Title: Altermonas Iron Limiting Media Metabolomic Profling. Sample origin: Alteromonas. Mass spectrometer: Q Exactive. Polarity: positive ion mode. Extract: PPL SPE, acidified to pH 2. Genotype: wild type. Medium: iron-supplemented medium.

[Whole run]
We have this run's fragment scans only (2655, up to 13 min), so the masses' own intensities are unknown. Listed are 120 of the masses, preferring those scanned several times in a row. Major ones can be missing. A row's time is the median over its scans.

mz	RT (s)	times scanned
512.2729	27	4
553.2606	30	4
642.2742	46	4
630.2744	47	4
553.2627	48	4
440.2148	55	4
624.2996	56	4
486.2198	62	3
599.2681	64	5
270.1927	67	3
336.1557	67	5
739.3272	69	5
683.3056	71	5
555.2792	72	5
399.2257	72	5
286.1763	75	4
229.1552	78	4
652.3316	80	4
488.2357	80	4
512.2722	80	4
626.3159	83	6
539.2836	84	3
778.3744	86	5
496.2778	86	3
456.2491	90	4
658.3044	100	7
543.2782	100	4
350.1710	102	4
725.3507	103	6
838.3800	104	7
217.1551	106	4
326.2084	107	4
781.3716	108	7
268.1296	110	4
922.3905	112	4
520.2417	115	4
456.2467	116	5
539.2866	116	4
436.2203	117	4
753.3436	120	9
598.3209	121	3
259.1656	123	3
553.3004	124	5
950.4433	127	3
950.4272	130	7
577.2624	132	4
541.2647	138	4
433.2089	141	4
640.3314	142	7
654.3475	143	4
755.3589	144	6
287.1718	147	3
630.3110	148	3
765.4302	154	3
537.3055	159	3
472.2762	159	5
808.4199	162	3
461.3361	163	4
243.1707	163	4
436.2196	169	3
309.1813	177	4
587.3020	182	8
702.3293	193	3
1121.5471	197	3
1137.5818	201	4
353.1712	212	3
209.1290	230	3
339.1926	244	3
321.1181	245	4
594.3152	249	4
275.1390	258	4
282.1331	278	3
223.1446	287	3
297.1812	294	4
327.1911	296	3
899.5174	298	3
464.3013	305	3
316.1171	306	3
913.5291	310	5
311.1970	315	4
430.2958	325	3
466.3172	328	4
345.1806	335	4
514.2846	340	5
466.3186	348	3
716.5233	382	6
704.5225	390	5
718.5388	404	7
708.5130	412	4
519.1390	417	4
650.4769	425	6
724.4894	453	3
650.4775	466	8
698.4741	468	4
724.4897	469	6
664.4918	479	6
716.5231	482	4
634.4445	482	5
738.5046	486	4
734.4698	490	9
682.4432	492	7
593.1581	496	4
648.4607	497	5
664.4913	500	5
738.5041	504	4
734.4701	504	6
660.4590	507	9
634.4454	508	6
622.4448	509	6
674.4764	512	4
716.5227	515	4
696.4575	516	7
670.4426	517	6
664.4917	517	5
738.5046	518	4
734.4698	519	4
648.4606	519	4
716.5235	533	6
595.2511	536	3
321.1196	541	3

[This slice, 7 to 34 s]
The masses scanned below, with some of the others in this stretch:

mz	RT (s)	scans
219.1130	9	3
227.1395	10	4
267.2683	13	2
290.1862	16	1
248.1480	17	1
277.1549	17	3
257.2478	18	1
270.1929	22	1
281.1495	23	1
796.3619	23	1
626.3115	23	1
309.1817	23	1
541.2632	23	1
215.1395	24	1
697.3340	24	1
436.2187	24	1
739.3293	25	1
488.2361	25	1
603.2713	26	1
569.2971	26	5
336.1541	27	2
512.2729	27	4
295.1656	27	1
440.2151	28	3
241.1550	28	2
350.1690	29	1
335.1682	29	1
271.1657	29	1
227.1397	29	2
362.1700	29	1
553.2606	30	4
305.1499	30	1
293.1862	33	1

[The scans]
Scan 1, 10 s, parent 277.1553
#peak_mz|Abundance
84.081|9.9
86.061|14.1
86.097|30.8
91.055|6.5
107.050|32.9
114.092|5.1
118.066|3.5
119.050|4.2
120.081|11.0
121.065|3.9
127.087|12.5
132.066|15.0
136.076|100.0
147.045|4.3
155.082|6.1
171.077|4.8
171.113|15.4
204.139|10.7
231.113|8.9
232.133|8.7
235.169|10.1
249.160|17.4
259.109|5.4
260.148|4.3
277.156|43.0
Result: Formula C15H20N2O3, ion [M+H]+. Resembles Cyclo(Tyr-Leu) (CC(C)CC1NC(=O)C(Cc2ccc(O)cc2)NC1=O) but not peak for peak; possibly an isomer. Class: Organic acids and derivatives > Carboxylic acids and derivatives.
Peak assignments: m/z 84.081 C5H10N+; m/z 86.097 C5H12N+; m/z 91.055 C7H7+; m/z 107.050 C7H7O+; m/z 114.092 C6H12NO+; m/z 118.066 C8H8N+; m/z 119.050 C8H7O+; m/z 121.065 C8H9O+; m/z 136.076 C8H10NO+; m/z 147.045 C9H7O2+; m/z 171.113 C8H15N2O2+; m/z 204.139 C13H18NO+; m/z 232.133 C14H18NO2+; m/z 249.160 C14H21N2O2+; m/z 277.156 precursor

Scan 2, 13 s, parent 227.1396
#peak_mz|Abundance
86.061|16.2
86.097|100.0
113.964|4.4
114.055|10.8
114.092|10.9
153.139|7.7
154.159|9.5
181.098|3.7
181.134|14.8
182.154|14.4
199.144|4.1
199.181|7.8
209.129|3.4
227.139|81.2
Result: Ion C11H19N2O3+, likely [M+H]+ of C11H18N2O3; structure open. (p = 0.94). Class: Carboxylic acids and derivatives.
Candidates for C11H18N2O3 [M+H]+, with the chance of each: 0.27 CC(C)CC1NC(=O)C2C(O)CCN2C1=O; 0.12 cyclo(L-Leu-L-4-Hyp), CC(C)CC1NC(=O)C2CC(O)CN2C1=O; 0.09 cyclo(2-Hydroxy-Pro-Leu), CC(C)CC1NC(=O)C2(O)CCCN2C1=O; 0.06 CCC(C)C1NC(=O)C2C(O)CCN2C1=O; 0.06 CC(C)CC1N=C(O)C2CCC(O)N2C1=O; 0.40 something else
Peak assignments: m/z 86.061 C4H8NO+; m/z 86.097 C5H12N+; m/z 114.055 C5H8NO2+; m/z 114.092 C6H12NO+; m/z 153.139 C9H17N2+; m/z 181.134 C10H17N2O+; m/z 199.144 C10H19N2O2+; m/z 227.139 precursor

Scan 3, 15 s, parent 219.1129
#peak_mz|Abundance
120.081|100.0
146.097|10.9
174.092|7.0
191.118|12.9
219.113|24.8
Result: The ion is C12H15N2O2+. (p = 1.00). Class: Carboxylic acids and derivatives.
Candidates for C12H14N2O2 [M+H]+, with the chance of each: 0.28 Cyclo(L-Phe-Ala), CC1NC(=O)C(Cc2ccccc2)NC1=O; 0.72 something else
Peak assignments: m/z 120.081 C8H10N+; m/z 146.097 C10H12N+; m/z 174.092 C11H12NO+; m/z 191.118 C11H15N2O+; m/z 219.113 precursor

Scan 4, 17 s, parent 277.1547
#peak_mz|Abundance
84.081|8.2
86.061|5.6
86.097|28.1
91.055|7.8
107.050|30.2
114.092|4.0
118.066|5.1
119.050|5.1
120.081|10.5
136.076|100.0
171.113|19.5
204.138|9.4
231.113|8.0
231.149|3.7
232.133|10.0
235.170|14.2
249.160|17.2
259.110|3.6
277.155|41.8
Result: Formula C15H20N2O3, ion [M+H]+. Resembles Cyclo(Tyr-Leu) (CC(C)CC1NC(=O)C(Cc2ccc(O)cc2)NC1=O) but not peak for peak; possibly an isomer. Belongs to Organic acids and derivatives > Carboxylic acids and derivatives.
Peak assignments: m/z 84.081 C5H10N+; m/z 86.097 C5H12N+; m/z 91.055 C7H7+; m/z 107.050 C7H7O+; m/z 114.092 C6H12NO+; m/z 118.066 C8H8N+; m/z 119.050 C8H7O+; m/z 136.076 C8H10NO+; m/z 171.113 C8H15N2O2+; m/z 204.138 C13H18NO+; m/z 232.133 C14H18NO2+; m/z 249.160 C14H21N2O2+; m/z 277.155 precursor

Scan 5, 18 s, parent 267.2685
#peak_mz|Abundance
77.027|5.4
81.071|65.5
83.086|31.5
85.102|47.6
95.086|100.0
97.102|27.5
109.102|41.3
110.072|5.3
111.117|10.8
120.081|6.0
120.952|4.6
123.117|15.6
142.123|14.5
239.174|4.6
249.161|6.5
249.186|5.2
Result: The ion is C18H35O+. (p = 1.00).
Candidates for C18H36O2 [M+H-H2O]+, with the chance of each: 0.10 stearic acid, CCCCCCCCCCCCCCCCCC(=O)O; 0.90 something else
Peak assignments: m/z 81.071 C6H9+; m/z 83.086 C6H11+; m/z 85.102 C6H13+; m/z 95.086 C7H11+; m/z 97.102 C7H13+; m/z 109.102 C8H13+; m/z 111.117 C8H15+; m/z 123.117 C9H15+

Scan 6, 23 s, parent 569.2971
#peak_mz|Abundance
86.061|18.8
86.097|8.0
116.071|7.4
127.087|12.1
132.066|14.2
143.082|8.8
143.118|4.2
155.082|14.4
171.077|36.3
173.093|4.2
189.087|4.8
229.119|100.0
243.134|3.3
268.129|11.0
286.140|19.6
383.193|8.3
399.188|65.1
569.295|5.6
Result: Ion C25H41N6O9+, likely [M+H]+ of C25H40N6O9; structure open. (p = 0.90).
Candidates for C25H40N6O9 [M+H]+, with the chance of each: 0.08 CC(C)CC(NC(=O)CN)C(=O)N1CC(O)CC1C(=O)NCC(=O)N1CCCC1C(=O)N1CC(O)CC1C(=O)O (in silico); 0.03 CCC(C)C(NC(=O)CN)C(=O)N1CC(O)CC1C(=O)NCC(=O)N1CCCC1C(=O)N1CC(O)CC1C(=O)O (in silico); 0.89 something else
Peak assignments: m/z 86.061 C4H8NO+; m/z 86.097 C5H12N+; m/z 116.071 C5H10NO2+; m/z 127.087 C6H11N2O+; m/z 132.066 C5H10NO3+; m/z 143.082 C6H11N2O2+; m/z 143.118 C7H15N2O+; m/z 155.082 C7H11N2O2+; m/z 171.077 C7H11N2O3+; m/z 173.093 C7H13N2O3+; m/z 189.087 C7H13N2O4+; m/z 229.119 C10H17N2O4+; m/z 268.129 C12H18N3O4+; m/z 286.140 C12H20N3O5+; m/z 383.193 C17H27N4O6+; m/z 399.188 C17H27N4O7+; m/z 569.295 precursor

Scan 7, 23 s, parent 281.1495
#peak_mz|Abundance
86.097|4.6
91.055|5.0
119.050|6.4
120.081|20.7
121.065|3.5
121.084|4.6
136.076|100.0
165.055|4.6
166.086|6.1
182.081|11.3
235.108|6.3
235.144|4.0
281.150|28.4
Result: Ion C14H21N2O4+, likely [M+H]+ of C14H20N2O4; structure open. (p = 0.97). Class: Carboxylic acids and derivatives.
Candidates for C14H20N2O4 [M+H]+, with the chance of each: 0.13 Val-Tyr, CC(C)C(N)C(=O)NC(Cc1ccc(O)cc1)C(=O)O; 0.09 2-(5-aminopentanoylamino)-3-(4-hydroxyphenyl)propanoic acid, NCCCCC(=O)NC(Cc1ccc(O)cc1)C(=O)O; 0.06 Tyrosyl-Valine, CC(C)C(NC(=O)C(N)Cc1ccc(O)cc1)C(=O)O; 0.72 something else
Peak assignments: m/z 86.097 C5H12N+; m/z 91.055 C7H7+; m/z 119.050 C8H7O+; m/z 120.081 C8H10N+; m/z 136.076 C8H10NO+; m/z 165.055 C9H9O3+; m/z 166.086 C9H12NO2+; m/z 182.081 C9H12NO3+; m/z 235.108 C12H15N2O3+; m/z 281.150 precursor

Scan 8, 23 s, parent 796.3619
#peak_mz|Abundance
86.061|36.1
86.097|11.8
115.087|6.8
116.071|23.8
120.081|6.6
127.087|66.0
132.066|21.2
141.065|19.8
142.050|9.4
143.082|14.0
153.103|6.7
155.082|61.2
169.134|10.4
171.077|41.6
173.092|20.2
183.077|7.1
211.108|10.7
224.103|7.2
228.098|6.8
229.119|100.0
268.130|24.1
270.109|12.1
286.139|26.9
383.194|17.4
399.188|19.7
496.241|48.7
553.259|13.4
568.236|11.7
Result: Small ions: 173.092 C7H13N2O3+, 171.077 C7H11N2O3+, 169.134 C9H17N2O+, 155.082 C7H11N2O2+, 153.103 C8H13N2O+, 143.082 C6H11N2O2+, 142.050 C6H8NO3+, 141.065 C6H9N2O2+, 132.066 C5H10NO3+, 127.087 C6H11N2O+, 120.081 C8H10N+, 116.071 C5H10NO2+, 115.087 C5H11N2O+, 86.097 C5H12N+, 86.061 C4H8NO+.

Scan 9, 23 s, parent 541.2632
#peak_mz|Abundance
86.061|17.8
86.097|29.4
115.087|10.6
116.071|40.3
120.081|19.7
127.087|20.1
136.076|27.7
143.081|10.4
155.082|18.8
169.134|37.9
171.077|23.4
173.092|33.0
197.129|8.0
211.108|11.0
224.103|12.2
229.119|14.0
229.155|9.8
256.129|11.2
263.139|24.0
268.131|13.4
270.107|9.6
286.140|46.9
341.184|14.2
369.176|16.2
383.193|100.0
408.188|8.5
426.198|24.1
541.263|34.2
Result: Small ions: 173.092 C7H13N2O3+, 171.077 C7H11N2O3+, 143.081 C6H11N2O2+, 136.076 C8H10NO+, 127.087 C6H11N2O+, 120.081 C8H10N+, 116.071 C5H10NO2+, 115.087 C5H11N2O+, 86.097 C5H12N+, 86.061 C4H8NO+.

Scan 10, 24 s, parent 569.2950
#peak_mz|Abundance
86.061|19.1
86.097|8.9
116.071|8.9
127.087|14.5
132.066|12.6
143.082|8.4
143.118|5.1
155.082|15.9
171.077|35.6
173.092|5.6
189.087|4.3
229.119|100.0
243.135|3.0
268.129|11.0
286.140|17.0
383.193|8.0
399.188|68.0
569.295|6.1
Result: Ion C25H41N6O9+, likely [M+H]+ of C25H40N6O9; structure open. (p = 0.90).
Candidates for C25H40N6O9 [M+H]+, with the chance of each: 0.08 CC(C)CC(NC(=O)CN)C(=O)N1CC(O)CC1C(=O)NCC(=O)N1CCCC1C(=O)N1CC(O)CC1C(=O)O (in silico); 0.03 CCC(C)C(NC(=O)CN)C(=O)N1CC(O)CC1C(=O)NCC(=O)N1CCCC1C(=O)N1CC(O)CC1C(=O)O (in silico); 0.89 something else
Peak assignments: m/z 86.061 C4H8NO+; m/z 86.097 C5H12N+; m/z 116.071 C5H10NO2+; m/z 127.087 C6H11N2O+; m/z 132.066 C5H10NO3+; m/z 143.082 C6H11N2O2+; m/z 143.118 C7H15N2O+; m/z 155.082 C7H11N2O2+; m/z 171.077 C7H11N2O3+; m/z 173.092 C7H13N2O3+; m/z 189.087 C7H13N2O4+; m/z 229.119 C10H17N2O4+; m/z 268.129 C12H18N3O4+; m/z 286.140 C12H20N3O5+; m/z 383.193 C17H27N4O6+; m/z 399.188 C17H27N4O7+; m/z 569.295 precursor

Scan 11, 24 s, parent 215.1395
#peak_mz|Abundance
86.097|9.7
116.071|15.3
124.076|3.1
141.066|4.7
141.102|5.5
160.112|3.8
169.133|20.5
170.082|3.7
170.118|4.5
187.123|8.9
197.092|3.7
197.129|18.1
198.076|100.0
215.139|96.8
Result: Ion C10H19N2O3+, likely [M+H]+ of C10H18N2O3; structure open.

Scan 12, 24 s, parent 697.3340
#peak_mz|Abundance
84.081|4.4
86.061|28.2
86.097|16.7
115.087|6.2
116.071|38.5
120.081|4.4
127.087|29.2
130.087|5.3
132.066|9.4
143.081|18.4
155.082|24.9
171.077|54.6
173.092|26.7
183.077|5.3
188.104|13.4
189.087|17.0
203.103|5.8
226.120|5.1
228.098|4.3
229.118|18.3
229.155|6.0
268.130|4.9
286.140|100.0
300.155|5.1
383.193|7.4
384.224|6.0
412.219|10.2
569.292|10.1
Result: Small ions: 173.092 C7H13N2O3+, 171.077 C7H11N2O3+, 155.082 C7H11N2O2+, 143.081 C6H11N2O2+, 132.066 C5H10NO3+, 130.087 C6H12NO2+, 127.087 C6H11N2O+, 116.071 C5H10NO2+, 115.087 C5H11N2O+, 86.097 C5H12N+, 86.061 C4H8NO+.

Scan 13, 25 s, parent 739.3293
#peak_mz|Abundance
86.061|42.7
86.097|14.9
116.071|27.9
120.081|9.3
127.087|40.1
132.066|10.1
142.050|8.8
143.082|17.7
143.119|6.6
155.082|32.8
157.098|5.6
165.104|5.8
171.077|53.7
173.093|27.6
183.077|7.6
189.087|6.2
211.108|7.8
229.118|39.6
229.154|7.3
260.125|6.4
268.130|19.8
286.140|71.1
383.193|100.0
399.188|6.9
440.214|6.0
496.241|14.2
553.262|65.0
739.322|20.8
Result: Ion C31H47N8O13+, likely [M+H]+ of C31H46N8O13; structure open. (p = 0.73).
Peak assignments: m/z 86.061 C4H8NO+; m/z 86.097 C5H12N+; m/z 116.071 C5H10NO2+; m/z 120.081 C8H10N+; m/z 127.087 C6H11N2O+; m/z 132.066 C5H10NO3+; m/z 142.050 C6H8NO3+; m/z 143.082 C6H11N2O2+; m/z 155.082 C7H11N2O2+; m/z 157.098 C7H13N2O2+; m/z 171.077 C7H11N2O3+; m/z 173.093 C7H13N2O3+; m/z 183.077 C8H11N2O3+; m/z 189.087 C7H13N2O4+; m/z 211.108 C10H15N2O3+; m/z 229.118 C10H17N2O4+; m/z 260.125 C10H18N3O5+; m/z 286.140 C12H20N3O5+; m/z 739.322 precursor

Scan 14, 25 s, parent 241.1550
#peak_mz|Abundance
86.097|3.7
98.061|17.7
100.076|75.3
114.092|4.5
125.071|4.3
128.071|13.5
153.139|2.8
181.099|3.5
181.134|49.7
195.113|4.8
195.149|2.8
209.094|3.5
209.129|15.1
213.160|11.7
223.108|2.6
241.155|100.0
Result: Ion C12H21N2O3+, likely [M+H]+ of C12H20N2O3; structure open. (p = 0.86). Class: Carboxylic acids and derivatives.
Candidates for C12H20N2O3 [M+H]+, with the chance of each: 0.21 Gallaecimonamide B, COC12CCCN1C(=O)C(CC(C)C)NC2=O; 0.13 Methylcordysinin A, COC1CCC2C(=O)NC(CC(C)C)C(=O)N12; 0.66 something else
Peak assignments: m/z 86.097 C5H12N+; m/z 98.061 C5H8NO+; m/z 100.076 C5H10NO+; m/z 114.092 C6H12NO+; m/z 125.071 C6H9N2O+; m/z 128.071 C6H10NO2+; m/z 181.134 C10H17N2O+; m/z 195.113 C10H15N2O2+; m/z 209.129 C11H17N2O2+; m/z 213.160 C11H21N2O2+; m/z 241.155 precursor

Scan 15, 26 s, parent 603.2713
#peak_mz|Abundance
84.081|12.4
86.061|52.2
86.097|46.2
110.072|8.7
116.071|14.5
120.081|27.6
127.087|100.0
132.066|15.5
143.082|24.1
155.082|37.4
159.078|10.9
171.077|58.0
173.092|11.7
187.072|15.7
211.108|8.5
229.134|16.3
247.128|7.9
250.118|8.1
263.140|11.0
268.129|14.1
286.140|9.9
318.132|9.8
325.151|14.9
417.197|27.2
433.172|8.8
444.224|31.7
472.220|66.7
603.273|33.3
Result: Small ions: 173.092 C7H13N2O3+, 171.077 C7H11N2O3+, 155.082 C7H11N2O2+, 143.082 C6H11N2O2+, 132.066 C5H10NO3+, 127.087 C6H11N2O+, 120.081 C8H10N+, 116.071 C5H10NO2+, 110.072 C5H8N3+, 86.097 C5H12N+, 86.061 C4H8NO+, 84.081 C5H10N+.

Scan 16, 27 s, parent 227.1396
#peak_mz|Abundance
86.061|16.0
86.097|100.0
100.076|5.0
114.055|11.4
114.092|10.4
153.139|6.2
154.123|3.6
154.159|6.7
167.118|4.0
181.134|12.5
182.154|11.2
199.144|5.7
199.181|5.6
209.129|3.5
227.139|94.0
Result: Ion C11H19N2O3+, likely [M+H]+ of C11H18N2O3; structure open. (p = 0.86). Class: Carboxylic acids and derivatives.
Candidates for C11H18N2O3 [M+H]+, with the chance of each: 0.15 cyclo(L-Leu-L-4-Hyp), CC(C)CC1NC(=O)C2CC(O)CN2C1=O; 0.11 CC(C)CC1NC(=O)C2C(O)CCN2C1=O; 0.06 CCC(C)C1NC(=O)C2CC(O)CN2C1=O; 0.04 CCC(C)C1NC(=O)C2C(O)CCN2C1=O; 0.03 CC(C)CC1N=C(O)C2CCC(O)N2C1=O; 0.61 something else
Peak assignments: m/z 86.061 C4H8NO+; m/z 86.097 C5H12N+; m/z 100.076 C5H10NO+; m/z 114.055 C5H8NO2+; m/z 114.092 C6H12NO+; m/z 153.139 C9H17N2+; m/z 167.118 C9H15N2O+; m/z 181.134 C10H17N2O+; m/z 199.144 C10H19N2O2+; m/z 227.139 precursor

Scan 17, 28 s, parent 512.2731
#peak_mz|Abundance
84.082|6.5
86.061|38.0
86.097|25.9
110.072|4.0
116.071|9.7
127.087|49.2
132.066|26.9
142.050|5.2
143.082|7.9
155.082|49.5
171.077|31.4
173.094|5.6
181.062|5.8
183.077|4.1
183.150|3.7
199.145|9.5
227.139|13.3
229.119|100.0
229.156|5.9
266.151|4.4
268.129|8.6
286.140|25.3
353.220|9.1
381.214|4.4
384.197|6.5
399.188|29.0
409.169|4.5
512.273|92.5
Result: Ion C23H38N5O8+, likely [M+H]+ of C23H37N5O8; structure open. (p = 0.99).
Peak assignments: m/z 84.082 C5H10N+; m/z 86.061 C4H8NO+; m/z 86.097 C5H12N+; m/z 116.071 C5H10NO2+; m/z 127.087 C6H11N2O+; m/z 132.066 C5H10NO3+; m/z 142.050 C6H8NO3+; m/z 143.082 C6H11N2O2+; m/z 155.082 C7H11N2O2+; m/z 171.077 C7H11N2O3+; m/z 183.077 C8H11N2O3+; m/z 199.145 C10H19N2O2+; m/z 227.139 C11H19N2O3+; m/z 229.119 C10H17N2O4+; m/z 266.151 C13H20N3O3+; m/z 268.129 C12H18N3O4+; m/z 286.140 C12H20N3O5+; m/z 381.214 C18H29N4O5+; m/z 399.188 C17H27N4O7+; m/z 512.273 precursor

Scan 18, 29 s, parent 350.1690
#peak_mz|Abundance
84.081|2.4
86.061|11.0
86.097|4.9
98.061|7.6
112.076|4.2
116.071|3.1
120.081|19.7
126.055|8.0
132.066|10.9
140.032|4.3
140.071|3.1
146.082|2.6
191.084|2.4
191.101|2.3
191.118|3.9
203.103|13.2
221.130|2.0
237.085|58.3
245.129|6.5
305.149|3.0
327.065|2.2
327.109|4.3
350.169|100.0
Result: Best ion formula, uncertain: C15H25N3NaO5+. Another ion of the same compound would help confirm this. (p = 0.84).
Peak assignments: m/z 84.081 C5H10N+; m/z 86.061 C4H8NO+; m/z 86.097 C5H12N+; m/z 98.061 C5H8NO+; m/z 112.076 C6H10NO+; m/z 116.071 C5H10NO2+; m/z 120.081 C8H10N+; m/z 126.055 C6H8NO2+; m/z 132.066 C5H10NO3+; m/z 140.032 C4H7NNaO3+; m/z 140.071 C7H10NO2+; m/z 146.082 C6H12NO3+; m/z 191.118 C11H15N2O+; m/z 203.103 C8H15N2O4+; m/z 237.085 C9H14N2NaO4+; m/z 245.129 C14H17N2O2+; m/z 305.149 C14H22N2NaO4+; m/z 350.169 precursor

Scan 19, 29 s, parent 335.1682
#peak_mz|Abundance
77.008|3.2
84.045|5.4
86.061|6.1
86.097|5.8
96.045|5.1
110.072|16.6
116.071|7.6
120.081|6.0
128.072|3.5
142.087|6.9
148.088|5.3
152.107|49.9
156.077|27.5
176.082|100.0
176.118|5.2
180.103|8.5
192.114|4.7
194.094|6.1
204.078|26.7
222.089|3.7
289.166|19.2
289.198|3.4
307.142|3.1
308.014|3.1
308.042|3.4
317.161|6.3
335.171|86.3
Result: Small ions: 156.077 C6H10N3O2+, 152.107 C9H14NO+, 142.087 C7H12NO2+, 120.081 C8H10N+, 116.071 C5H10NO2+, 110.072 C5H8N3+, 96.045 C5H6NO+, 86.097 C5H12N+, 86.061 C4H8NO+, 84.045 C4H6NO+.

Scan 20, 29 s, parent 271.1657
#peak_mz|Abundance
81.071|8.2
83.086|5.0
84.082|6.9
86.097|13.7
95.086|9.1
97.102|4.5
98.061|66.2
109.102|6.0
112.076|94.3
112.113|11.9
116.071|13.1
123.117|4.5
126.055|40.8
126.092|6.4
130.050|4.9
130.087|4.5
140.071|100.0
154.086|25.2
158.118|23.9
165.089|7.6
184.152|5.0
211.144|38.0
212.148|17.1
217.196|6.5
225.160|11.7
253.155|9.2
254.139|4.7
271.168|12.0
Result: Best ion formula, uncertain: C13H23N2O4+. This spectrum alone may not be enough to confirm it. (p = 0.60).
Peak assignments: m/z 81.071 C6H9+; m/z 83.086 C6H11+; m/z 84.082 C5H10N+; m/z 86.097 C5H12N+; m/z 95.086 C7H11+; m/z 97.102 C7H13+; m/z 98.061 C5H8NO+; m/z 109.102 C8H13+; m/z 112.076 C6H10NO+; m/z 112.113 C7H14N+; m/z 116.071 C5H10NO2+; m/z 123.117 C9H15+; m/z 126.055 C6H8NO2+; m/z 126.092 C7H12NO+; m/z 130.050 C5H8NO3+; m/z 130.087 C6H12NO2+; m/z 140.071 C7H10NO2+; m/z 154.086 C8H12NO2+; m/z 158.118 C8H16NO2+; m/z 211.144 C11H19N2O2+; m/z 225.160 C12H21N2O2+; m/z 253.155 C13H21N2O3+; m/z 254.139 C13H20NO4+; m/z 271.168 precursor

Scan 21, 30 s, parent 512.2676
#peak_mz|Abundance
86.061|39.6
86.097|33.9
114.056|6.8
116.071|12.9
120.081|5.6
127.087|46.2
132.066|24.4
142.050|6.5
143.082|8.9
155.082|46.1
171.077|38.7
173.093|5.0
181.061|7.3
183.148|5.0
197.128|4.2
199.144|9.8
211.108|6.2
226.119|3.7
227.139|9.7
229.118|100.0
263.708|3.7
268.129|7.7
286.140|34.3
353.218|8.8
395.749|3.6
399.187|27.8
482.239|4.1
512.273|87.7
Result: Small ions: 171.077 C7H11N2O3+, 155.082 C7H11N2O2+, 143.082 C6H11N2O2+, 142.050 C6H8NO3+, 132.066 C5H10NO3+, 127.087 C6H11N2O+, 120.081 C8H10N+, 116.071 C5H10NO2+, 114.056 C5H8NO2+, 86.097 C5H12N+, 86.061 C4H8NO+.

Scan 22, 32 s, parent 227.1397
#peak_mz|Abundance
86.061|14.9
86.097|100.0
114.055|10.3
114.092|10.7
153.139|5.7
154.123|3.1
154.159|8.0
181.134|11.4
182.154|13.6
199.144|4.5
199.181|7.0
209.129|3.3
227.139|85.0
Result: Ion C11H19N2O3+, likely [M+H]+ of C11H18N2O3; structure open. (p = 0.86). Class: Carboxylic acids and derivatives.
Candidates for C11H18N2O3 [M+H]+, with the chance of each: 0.15 cyclo(L-Leu-L-4-Hyp), CC(C)CC1NC(=O)C2CC(O)CN2C1=O; 0.11 CC(C)CC1NC(=O)C2C(O)CCN2C1=O; 0.06 CCC(C)C1NC(=O)C2CC(O)CN2C1=O; 0.04 CCC(C)C1NC(=O)C2C(O)CCN2C1=O; 0.03 CC(C)CC1N=C(O)C2CCC(O)N2C1=O; 0.61 something else
Peak assignments: m/z 86.061 C4H8NO+; m/z 86.097 C5H12N+; m/z 114.055 C5H8NO2+; m/z 114.092 C6H12NO+; m/z 153.139 C9H17N2+; m/z 181.134 C10H17N2O+; m/z 199.144 C10H19N2O2+; m/z 227.139 precursor

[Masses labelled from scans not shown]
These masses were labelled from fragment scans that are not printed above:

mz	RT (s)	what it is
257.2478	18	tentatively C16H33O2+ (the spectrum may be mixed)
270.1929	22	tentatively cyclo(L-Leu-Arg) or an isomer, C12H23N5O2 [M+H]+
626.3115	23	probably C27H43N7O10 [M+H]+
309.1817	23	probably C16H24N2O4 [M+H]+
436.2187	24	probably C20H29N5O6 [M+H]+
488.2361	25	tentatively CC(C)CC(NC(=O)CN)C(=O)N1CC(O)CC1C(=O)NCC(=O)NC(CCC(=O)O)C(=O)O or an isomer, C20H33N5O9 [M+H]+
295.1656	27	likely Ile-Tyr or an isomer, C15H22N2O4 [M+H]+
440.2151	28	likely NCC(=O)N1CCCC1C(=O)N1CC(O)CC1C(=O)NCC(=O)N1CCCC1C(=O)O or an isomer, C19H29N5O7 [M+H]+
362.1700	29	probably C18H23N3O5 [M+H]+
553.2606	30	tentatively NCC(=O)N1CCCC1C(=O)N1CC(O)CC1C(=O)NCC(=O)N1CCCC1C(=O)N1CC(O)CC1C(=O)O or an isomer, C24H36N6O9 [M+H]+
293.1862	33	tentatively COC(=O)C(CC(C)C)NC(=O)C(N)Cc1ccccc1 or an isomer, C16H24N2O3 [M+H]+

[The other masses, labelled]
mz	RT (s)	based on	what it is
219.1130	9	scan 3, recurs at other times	C12H15N2O2+ (perhaps background, or a peak's tail)
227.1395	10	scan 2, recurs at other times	probably C11H18N2O3 [M+H]+ (perhaps background, or a peak's tail)
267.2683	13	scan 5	C18H35O+
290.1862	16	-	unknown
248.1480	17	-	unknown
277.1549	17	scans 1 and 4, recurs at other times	tentatively Cyclo(Tyr-Leu) or an isomer, C15H20N2O3 [M+H]+ (perhaps background, or a peak's tail)
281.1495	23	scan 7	probably C14H20N2O4 [M+H]+
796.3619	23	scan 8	unknown
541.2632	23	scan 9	unknown
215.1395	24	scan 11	probably C10H18N2O3 [M+H]+
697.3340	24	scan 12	unknown
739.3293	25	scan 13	probably C31H46N8O13 [M+H]+
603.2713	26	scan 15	unknown
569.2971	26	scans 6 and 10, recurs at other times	probably C25H40N6O9 [M+H]+ (perhaps background, or a peak's tail)
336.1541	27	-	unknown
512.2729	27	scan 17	probably C23H37N5O8 [M+H]+
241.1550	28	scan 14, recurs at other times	probably C12H20N2O3 [M+H]+ (perhaps background, or a peak's tail)
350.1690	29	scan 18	tentatively C15H25N3NaO5+
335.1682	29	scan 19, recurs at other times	unknown (perhaps background, or a peak's tail)
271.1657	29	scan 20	tentatively C13H23N2O4+
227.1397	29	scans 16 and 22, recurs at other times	probably C11H18N2O3 [M+H]+ (perhaps background, or a peak's tail)
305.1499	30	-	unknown